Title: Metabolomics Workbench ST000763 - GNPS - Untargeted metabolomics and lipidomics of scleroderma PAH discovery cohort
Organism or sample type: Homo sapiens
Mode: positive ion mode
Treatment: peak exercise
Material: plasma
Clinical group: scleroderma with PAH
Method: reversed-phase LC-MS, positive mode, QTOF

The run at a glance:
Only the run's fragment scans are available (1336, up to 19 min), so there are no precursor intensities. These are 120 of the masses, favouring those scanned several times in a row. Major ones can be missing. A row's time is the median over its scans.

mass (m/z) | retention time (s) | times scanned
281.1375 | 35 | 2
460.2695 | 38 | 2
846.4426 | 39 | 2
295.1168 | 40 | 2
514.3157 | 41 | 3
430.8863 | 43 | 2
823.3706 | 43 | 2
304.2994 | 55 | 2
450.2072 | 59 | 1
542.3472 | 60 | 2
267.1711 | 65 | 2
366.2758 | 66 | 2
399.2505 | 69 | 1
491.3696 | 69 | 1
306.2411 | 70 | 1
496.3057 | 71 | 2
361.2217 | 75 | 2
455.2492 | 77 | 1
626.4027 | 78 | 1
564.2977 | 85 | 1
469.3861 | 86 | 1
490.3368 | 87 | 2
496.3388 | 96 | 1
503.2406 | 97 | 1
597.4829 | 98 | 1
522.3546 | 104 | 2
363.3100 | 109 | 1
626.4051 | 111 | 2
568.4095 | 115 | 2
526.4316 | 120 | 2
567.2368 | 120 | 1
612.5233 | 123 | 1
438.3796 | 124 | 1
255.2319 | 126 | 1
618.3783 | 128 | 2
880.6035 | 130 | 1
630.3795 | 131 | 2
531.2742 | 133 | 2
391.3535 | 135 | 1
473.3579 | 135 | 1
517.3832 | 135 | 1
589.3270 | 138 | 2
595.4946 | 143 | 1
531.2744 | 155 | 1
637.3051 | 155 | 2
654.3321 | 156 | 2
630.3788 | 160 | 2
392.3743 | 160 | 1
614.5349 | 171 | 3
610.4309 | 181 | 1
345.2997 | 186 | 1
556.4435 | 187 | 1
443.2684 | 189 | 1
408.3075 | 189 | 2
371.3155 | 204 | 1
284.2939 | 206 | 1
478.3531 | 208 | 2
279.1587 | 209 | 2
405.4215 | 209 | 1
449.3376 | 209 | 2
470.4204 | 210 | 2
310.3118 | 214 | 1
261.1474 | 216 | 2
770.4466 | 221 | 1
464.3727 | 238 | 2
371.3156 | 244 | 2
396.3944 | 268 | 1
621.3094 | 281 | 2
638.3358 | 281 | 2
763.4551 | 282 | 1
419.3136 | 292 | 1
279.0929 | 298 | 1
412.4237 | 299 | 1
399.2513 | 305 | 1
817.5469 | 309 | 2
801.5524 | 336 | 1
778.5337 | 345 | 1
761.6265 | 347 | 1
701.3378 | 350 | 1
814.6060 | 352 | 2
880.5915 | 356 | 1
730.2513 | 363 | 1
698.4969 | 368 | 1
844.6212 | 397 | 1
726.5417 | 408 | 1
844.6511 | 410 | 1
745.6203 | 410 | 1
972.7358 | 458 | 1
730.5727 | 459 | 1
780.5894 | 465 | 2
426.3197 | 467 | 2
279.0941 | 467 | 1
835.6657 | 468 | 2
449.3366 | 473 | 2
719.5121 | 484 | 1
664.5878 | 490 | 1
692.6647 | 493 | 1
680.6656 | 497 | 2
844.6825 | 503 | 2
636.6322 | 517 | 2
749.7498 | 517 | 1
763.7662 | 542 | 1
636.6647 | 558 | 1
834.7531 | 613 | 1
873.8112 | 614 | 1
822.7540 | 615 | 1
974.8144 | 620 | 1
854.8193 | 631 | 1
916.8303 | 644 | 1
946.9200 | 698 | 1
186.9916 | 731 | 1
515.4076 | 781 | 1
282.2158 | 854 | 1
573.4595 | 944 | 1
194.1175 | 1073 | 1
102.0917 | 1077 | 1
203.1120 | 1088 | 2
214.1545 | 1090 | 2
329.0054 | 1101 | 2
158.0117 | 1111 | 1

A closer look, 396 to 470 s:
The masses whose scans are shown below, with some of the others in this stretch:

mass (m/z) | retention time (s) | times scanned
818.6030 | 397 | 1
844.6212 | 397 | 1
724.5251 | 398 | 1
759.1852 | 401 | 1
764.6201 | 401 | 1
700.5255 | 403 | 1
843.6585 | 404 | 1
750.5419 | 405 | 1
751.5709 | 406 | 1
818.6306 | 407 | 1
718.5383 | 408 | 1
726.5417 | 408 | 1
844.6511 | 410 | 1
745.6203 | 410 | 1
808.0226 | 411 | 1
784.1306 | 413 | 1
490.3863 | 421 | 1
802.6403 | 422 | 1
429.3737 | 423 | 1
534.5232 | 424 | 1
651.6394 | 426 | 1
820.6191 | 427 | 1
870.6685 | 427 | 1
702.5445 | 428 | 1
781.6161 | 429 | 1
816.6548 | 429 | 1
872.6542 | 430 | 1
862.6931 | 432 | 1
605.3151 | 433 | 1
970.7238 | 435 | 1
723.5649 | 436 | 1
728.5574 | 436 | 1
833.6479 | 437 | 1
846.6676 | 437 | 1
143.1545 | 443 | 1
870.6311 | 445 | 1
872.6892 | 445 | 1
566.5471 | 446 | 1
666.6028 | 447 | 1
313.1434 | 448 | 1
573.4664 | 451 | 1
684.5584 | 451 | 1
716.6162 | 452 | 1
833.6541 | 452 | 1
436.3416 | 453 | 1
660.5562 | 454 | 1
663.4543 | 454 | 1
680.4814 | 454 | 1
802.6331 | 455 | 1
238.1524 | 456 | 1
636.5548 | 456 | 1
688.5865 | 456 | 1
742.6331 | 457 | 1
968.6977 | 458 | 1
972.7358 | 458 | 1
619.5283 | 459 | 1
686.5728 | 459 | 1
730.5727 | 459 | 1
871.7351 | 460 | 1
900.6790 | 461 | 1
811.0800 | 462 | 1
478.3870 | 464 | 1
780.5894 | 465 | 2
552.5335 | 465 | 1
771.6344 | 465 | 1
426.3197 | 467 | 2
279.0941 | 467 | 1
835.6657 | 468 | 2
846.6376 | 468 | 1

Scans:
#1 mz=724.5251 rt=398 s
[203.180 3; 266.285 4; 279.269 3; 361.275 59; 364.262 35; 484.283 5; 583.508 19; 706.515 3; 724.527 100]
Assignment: Tentatively the lipid PE O-36:5 (C41H74NO7P, [M+H]+). Estimated probability 0.59.
Peak assignments: m/z 203.180 C15H23+ | m/z 266.285 C18H36N+ | m/z 279.269 C19H35O+ | m/z 361.275 C23H37O3+ | m/z 484.283 C25H43NO6P+ | m/z 583.508 C39H67O3+ | m/z 706.515 C41H73NO6P+ | m/z 724.527 C41H75NO7P+ (precursor)

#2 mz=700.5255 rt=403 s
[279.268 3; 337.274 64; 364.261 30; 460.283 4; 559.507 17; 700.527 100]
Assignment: Tentatively the lipid PE O-34:3 (C39H74NO7P, [M+H]+). Estimated probability 0.58.
Peak assignments: m/z 279.268 C19H35O+ | m/z 337.274 C21H37O3+ | m/z 460.283 C23H43NO6P+ | m/z 559.507 C37H67O3+ | m/z 700.527 C39H75NO7P+ (precursor)

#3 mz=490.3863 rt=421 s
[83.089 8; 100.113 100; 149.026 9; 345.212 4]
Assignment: Ion C30H52NO4+, likely [M+H]+ of C30H51NO4; structure open. Estimated probability 0.87.
Peak assignments: m/z 100.113 C6H14N+

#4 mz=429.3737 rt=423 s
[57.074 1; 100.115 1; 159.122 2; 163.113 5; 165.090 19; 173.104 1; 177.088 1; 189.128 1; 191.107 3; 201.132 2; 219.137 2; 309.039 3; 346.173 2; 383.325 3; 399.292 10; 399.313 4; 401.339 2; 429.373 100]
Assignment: Tentative composition C29H49O2+.

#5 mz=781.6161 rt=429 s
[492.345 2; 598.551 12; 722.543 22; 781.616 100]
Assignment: Ion C43H87N2NaO6P+, likely [M+Na]+ of C43H87N2O6P; structure open. Estimated probability 0.96. Class: Sphingolipids.
Peak assignments: m/z 722.543 C40H78NNaO6P+ | m/z 781.616 C43H87N2NaO6P+ (precursor)

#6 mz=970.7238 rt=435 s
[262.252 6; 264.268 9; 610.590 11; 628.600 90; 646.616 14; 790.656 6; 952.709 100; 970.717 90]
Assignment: Ion C54H100NO13+, likely [M+H]+ of C54H99NO13; structure open. Estimated probability 0.99. Class: Sphingolipids.
Peak assignments: m/z 262.252 C18H32N+ | m/z 264.268 C18H34N+ | m/z 610.590 C42H76NO+ | m/z 646.616 C42H80NO3+ | m/z 790.656 C48H88NO7+ | m/z 952.709 C54H98NO12+ | m/z 970.717 C54H100NO13+ (precursor)

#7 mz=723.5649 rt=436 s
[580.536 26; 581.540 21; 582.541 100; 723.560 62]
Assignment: Candidate ion formulas, none certain: C38H80N2O8P+ 0.15. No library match.

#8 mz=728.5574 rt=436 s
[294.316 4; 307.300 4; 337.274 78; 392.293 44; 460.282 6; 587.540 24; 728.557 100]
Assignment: Tentatively the lipid PE O-36:3 (C41H78NO7P, [M+H]+). Estimated probability 0.52.
Peak assignments: m/z 294.316 C20H40N+ | m/z 307.300 C21H39O+ | m/z 337.274 C21H37O3+ | m/z 460.282 C23H43NO6P+ | m/z 587.540 C39H71O3+ | m/z 728.557 C41H79NO7P+ (precursor)

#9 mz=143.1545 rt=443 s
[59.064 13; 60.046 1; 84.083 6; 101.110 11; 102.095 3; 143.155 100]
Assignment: Tentative composition C8H19N2+. Another ion of the same compound would help confirm this.

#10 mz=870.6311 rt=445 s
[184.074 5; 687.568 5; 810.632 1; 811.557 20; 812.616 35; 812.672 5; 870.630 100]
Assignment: Tentative composition C50H90NNaO7P+. This scan alone may not settle the call.

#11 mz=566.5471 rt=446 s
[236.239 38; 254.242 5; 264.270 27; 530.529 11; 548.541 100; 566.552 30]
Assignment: Tentatively the lipid Cer 36:1;O2 (C36H71NO3, [M+H]+). Estimated probability 0.64.
Peak assignments: m/z 236.239 C16H30N+ | m/z 264.270 C18H34N+ | m/z 530.529 C36H68NO+ | m/z 548.541 C36H70NO2+ | m/z 566.552 C36H72NO3+ (precursor)

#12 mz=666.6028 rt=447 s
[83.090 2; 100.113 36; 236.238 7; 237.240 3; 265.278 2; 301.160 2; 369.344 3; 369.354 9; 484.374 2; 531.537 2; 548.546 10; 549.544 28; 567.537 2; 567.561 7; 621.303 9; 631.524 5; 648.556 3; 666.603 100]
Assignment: Tentative composition C41H80NO5+. This scan alone may not settle the call. Estimated probability 0.74.
Peak assignments: m/z 236.238 C16H30N+ | m/z 549.544 C40H69+ | m/z 567.537 C36H71O4+ | m/z 666.603 C41H80NO5+ (precursor)

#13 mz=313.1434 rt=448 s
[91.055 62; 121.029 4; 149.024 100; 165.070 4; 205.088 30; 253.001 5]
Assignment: [M+H]+ of C19H20O4; probably Benzyl butyl phthalate, CCCCOC(=O)c1ccccc1C(=O)OCc1ccccc1 or a near isomer. Estimated probability 0.81. Class: Benzene and substituted derivatives.
Peak assignments: m/z 91.055 C7H7+ | m/z 121.029 C7H5O2+ | m/z 149.024 C8H5O3+ | m/z 165.070 C13H9+
Structure candidates for C19H20O4 [M+H]+, most likely first: Benzyl butyl phthalate, CCCCOC(=O)c1ccccc1C(=O)OCc1ccccc1, p=0.45 | not listed, p=0.55

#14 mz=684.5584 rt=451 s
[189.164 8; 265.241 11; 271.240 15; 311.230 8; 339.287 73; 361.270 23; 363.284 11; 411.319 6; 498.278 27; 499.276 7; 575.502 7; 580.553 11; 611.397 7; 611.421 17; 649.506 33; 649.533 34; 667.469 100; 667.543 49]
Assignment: The ion is C43H74NO5+. This scan alone may not settle the call.

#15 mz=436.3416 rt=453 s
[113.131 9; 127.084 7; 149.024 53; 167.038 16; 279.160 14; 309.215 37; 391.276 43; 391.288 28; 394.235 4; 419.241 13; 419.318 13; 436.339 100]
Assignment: Ion C26H46NO4+, likely [M+NH4]+ of C26H42O4; structure open.

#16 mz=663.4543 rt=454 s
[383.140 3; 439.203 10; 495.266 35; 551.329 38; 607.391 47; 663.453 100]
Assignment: Putatively Tris(2,4-di-tert-butylphenyl)phosphate (C42H63O4P, [M+H]+): CC(C)(C)c1ccc(OP(=O)(Oc2ccc(C(C)(C)C)cc2C(C)(C)C)Oc2ccc(C(C)(C)C)cc2C(C)(C)C)c(C(C)(C)C)c1. Compound class: Organic acids and derivatives / Organic phosphoric acids and derivatives.
Peak assignments: m/z 383.140 C22H24O4P+ | m/z 439.203 C26H32O4P+ | m/z 495.266 C30H40O4P+ | m/z 551.329 C34H48O4P+ | m/z 607.391 C38H56O4P+ | m/z 663.453 C42H64O4P+ (precursor)

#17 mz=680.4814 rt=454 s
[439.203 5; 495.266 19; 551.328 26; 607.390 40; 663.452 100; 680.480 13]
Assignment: Elutes with scan 16, and the two masses fit one molecule, C42H63O4P, as [M+H]+ there and [M+NH4]+ here. Likely Tris(2,4-di-tert-butylphenyl)phosphate, CC(C)(C)c1ccc(OP(=O)(Oc2ccc(C(C)(C)C)cc2C(C)(C)C)Oc2ccc(C(C)(C)C)cc2C(C)(C)C)c(C(C)(C)C)c1 (C42H63O4P, [M+NH4]+). Estimated probability 0.73. Class: Organic phosphoric acids and derivatives.
Peak assignments: m/z 439.203 C26H32O4P+ | m/z 495.266 C30H40O4P+ | m/z 551.328 C34H48O4P+ | m/z 607.390 C38H56O4P+ | m/z 663.452 C42H64O4P+ | m/z 680.480 C42H67NO4P+ (precursor)
Structure candidates for C42H63O4P [M+NH4]+, most likely first: Tris(2,4-di-tert-butylphenyl)phosphate, CC(C)(C)c1ccc(OP(=O)(Oc2ccc(C(C)(C)C)cc2C(C)(C)C)Oc2ccc(C(C)(C)C)cc2C(C)(C)C)c(C(C)(C)C)c1, p=0.73 | tris(3,5-ditert-butylphenyl) phosphate, CC(C)(C)c1cc(OP(=O)(Oc2cc(C(C)(C)C)cc(C(C)(C)C)c2)Oc2cc(C(C)(C)C)cc(C(C)(C)C)c2)cc(C(C)(C)C)c1, p=0.04 | not listed, p=0.23

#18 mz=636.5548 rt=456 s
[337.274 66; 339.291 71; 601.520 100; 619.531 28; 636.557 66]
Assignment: The fragments point to diacylglycerol: DG 18:1_18:2, C39H70O5, [M+NH4]+.
Peak assignments: m/z 337.274 C21H37O3+ | m/z 339.291 C21H39O3+ | m/z 601.520 C39H69O4+ | m/z 619.531 C39H71O5+ | m/z 636.557 C39H74NO5+ (precursor)

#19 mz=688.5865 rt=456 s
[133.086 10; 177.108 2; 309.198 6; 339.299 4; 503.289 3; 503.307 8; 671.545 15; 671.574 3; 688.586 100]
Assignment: Tentative composition C41H79NNaO5+. Another ion of the same compound would help confirm this.

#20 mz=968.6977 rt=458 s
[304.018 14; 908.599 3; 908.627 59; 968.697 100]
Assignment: Probably Hex2Cer 40:1;O2, C52H99NO13, as [M+Na]+. Another ion of the same compound would help confirm this. Estimated probability 0.86.

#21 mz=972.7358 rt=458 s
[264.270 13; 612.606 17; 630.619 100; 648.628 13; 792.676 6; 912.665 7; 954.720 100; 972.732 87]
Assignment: Tentatively the lipid Hex2Cer 42:2;O2 (C54H101NO13, [M+H]+). Estimated probability 0.58.
Peak assignments: m/z 264.270 C18H34N+ | m/z 612.606 C42H78NO+ | m/z 630.619 C42H80NO2+ | m/z 648.628 C42H82NO3+ | m/z 792.676 C48H90NO7+ | m/z 954.720 C54H100NO12+ | m/z 972.732 C54H102NO13+ (precursor)

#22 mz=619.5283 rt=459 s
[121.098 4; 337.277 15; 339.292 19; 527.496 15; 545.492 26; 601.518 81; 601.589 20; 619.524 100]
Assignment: Elutes with scan 18, and the two masses fit one molecule, C39H70O5, as [M+NH4]+ there and [M+H]+ here. Without that clue: Losses from the precursor: H2O to 601.518. Candidate ion formulas, none certain: C34H71N2O7+ 0.36. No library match.

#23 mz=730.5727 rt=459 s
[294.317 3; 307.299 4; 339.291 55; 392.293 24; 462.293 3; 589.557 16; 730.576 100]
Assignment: Tentatively the lipid PE O-36:2 (C41H80NO7P, [M+H]+). Estimated probability 0.55.
Peak assignments: m/z 294.317 C20H40N+ | m/z 307.299 C21H39O+ | m/z 339.291 C21H39O3+ | m/z 589.557 C39H73O3+ | m/z 730.576 C41H81NO7P+ (precursor)

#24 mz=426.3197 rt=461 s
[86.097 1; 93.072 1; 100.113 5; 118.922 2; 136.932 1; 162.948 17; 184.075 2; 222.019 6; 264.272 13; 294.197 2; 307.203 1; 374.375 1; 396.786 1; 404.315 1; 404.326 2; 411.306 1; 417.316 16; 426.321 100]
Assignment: Small ions: 100.113 C6H14N+, 86.097 C5H12N+. Formula: undetermined. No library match.

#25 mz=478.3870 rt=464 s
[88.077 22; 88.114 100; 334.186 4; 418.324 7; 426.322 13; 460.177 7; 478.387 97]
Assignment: Tentative composition C29H52NO4+. This scan alone may not settle the call.

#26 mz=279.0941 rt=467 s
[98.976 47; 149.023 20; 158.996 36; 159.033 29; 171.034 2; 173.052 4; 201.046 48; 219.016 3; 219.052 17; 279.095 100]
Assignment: [M+H]+ of C18H15OP: Triphenylphosphine oxide, O=P(c1ccccc1)(c1ccccc1)c1ccccc1, or an isomer much like it. Much of the strong signal is not assigned to this ion.

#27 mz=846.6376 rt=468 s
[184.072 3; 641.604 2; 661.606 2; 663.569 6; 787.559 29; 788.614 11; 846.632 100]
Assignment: Ion C48H90NNaO7P+, likely [M+Na]+ of C48H90NO7P; structure open. Estimated probability 0.88. Class: Glycerophospholipids.
Peak assignments: m/z 787.559 C45H81NaO7P+ | m/z 846.632 C48H90NNaO7P+ (precursor)

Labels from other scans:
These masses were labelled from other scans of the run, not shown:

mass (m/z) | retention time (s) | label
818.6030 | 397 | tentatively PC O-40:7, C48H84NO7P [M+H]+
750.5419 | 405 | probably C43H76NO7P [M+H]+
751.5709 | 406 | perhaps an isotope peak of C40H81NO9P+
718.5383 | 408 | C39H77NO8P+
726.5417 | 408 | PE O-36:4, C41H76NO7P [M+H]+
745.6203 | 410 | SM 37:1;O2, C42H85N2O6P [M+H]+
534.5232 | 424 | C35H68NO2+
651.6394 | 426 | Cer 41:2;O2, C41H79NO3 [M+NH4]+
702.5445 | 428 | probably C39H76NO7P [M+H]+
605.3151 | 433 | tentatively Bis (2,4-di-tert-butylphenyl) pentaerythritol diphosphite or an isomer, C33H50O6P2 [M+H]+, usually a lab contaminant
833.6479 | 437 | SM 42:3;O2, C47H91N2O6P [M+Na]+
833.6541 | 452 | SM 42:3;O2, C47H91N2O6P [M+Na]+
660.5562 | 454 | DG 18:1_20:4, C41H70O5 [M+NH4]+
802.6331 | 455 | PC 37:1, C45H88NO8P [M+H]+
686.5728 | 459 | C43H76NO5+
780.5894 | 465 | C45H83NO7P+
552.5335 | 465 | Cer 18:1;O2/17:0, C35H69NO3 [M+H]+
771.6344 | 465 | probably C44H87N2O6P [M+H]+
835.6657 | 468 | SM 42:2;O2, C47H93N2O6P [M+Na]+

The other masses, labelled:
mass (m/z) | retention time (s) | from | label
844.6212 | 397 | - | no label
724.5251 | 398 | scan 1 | tentatively PE O-36:5, C41H74NO7P [M+H]+
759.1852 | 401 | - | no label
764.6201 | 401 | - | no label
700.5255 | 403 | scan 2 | tentatively PE O-34:3, C39H74NO7P [M+H]+
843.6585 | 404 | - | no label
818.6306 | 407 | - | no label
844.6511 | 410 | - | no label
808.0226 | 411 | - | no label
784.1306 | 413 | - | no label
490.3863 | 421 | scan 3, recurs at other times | probably C30H51NO4 [M+H]+ (perhaps background, or a peak's tail)
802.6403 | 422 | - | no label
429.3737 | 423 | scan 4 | tentatively C29H49O2+
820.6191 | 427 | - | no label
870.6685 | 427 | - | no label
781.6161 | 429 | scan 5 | probably C43H87N2O6P [M+Na]+
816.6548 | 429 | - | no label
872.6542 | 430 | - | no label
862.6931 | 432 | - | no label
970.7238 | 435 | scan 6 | probably C54H99NO13 [M+H]+
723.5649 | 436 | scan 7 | no label
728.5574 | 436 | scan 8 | tentatively PE O-36:3, C41H78NO7P [M+H]+
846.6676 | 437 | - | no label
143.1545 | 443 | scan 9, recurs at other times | tentatively C8H19N2+ (perhaps background, or a peak's tail)
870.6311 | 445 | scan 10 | tentatively C50H90NNaO7P+
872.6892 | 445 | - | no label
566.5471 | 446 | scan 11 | tentatively Cer 36:1;O2, C36H71NO3 [M+H]+
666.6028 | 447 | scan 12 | tentatively C41H80NO5+
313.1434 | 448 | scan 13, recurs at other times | likely Benzyl butyl phthalate or an isomer, C19H20O4 [M+H]+, usually a lab contaminant (perhaps background, or a peak's tail)
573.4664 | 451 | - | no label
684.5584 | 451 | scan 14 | probably C43H74NO5+
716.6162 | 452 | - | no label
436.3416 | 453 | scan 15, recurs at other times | probably C26H42O4 [M+NH4]+ (perhaps background, or a peak's tail)
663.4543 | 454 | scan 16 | putatively Tris(2,4-di-tert-butylphenyl)phosphate, C42H63O4P [M+H]+, usually a lab contaminant
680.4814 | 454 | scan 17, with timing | probably [M+NH4]+ of the molecule that gives 663.4543 (putatively Tris(2,4-di-tert-butylphenyl)phosphate), usually a lab contaminant
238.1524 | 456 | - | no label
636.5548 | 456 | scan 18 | DG 18:1_18:2, C39H70O5 [M+NH4]+
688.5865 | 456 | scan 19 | tentatively C41H79NNaO5+
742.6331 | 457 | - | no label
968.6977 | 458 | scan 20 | likely Hex2Cer 40:1;O2, C52H99NO13 [M+Na]+
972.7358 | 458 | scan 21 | tentatively Hex2Cer 42:2;O2, C54H101NO13 [M+H]+
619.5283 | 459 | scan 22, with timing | probably [M+H]+ of the molecule that gives 636.5548 (DG 18:1_18:2)
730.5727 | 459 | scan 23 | tentatively PE O-36:2, C41H80NO7P [M+H]+
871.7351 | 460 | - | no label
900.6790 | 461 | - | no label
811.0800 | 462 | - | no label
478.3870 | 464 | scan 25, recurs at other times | tentatively C29H52NO4+ (perhaps background, or a peak's tail)
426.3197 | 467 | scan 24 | no label
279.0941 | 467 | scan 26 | likely Triphenylphosphine oxide or an isomer, C18H15OP [M+H]+ (the spectrum may be mixed), usually a lab contaminant
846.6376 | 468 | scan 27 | probably C48H90NO7P [M+Na]+

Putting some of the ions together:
- At 454 s, 2 masses probably come from one molecule, putatively Tris(2,4-di-tert-butylphenyl)phosphate (C42H63O4P), usually a lab contaminant: 663.4543 [M+H]+ and 680.4814 [M+NH4]+.
- At 456 s, 2 masses probably come from one molecule, DG 18:1_18:2 (C39H70O5): 636.5548 [M+NH4]+ and 619.5283 [M+H]+.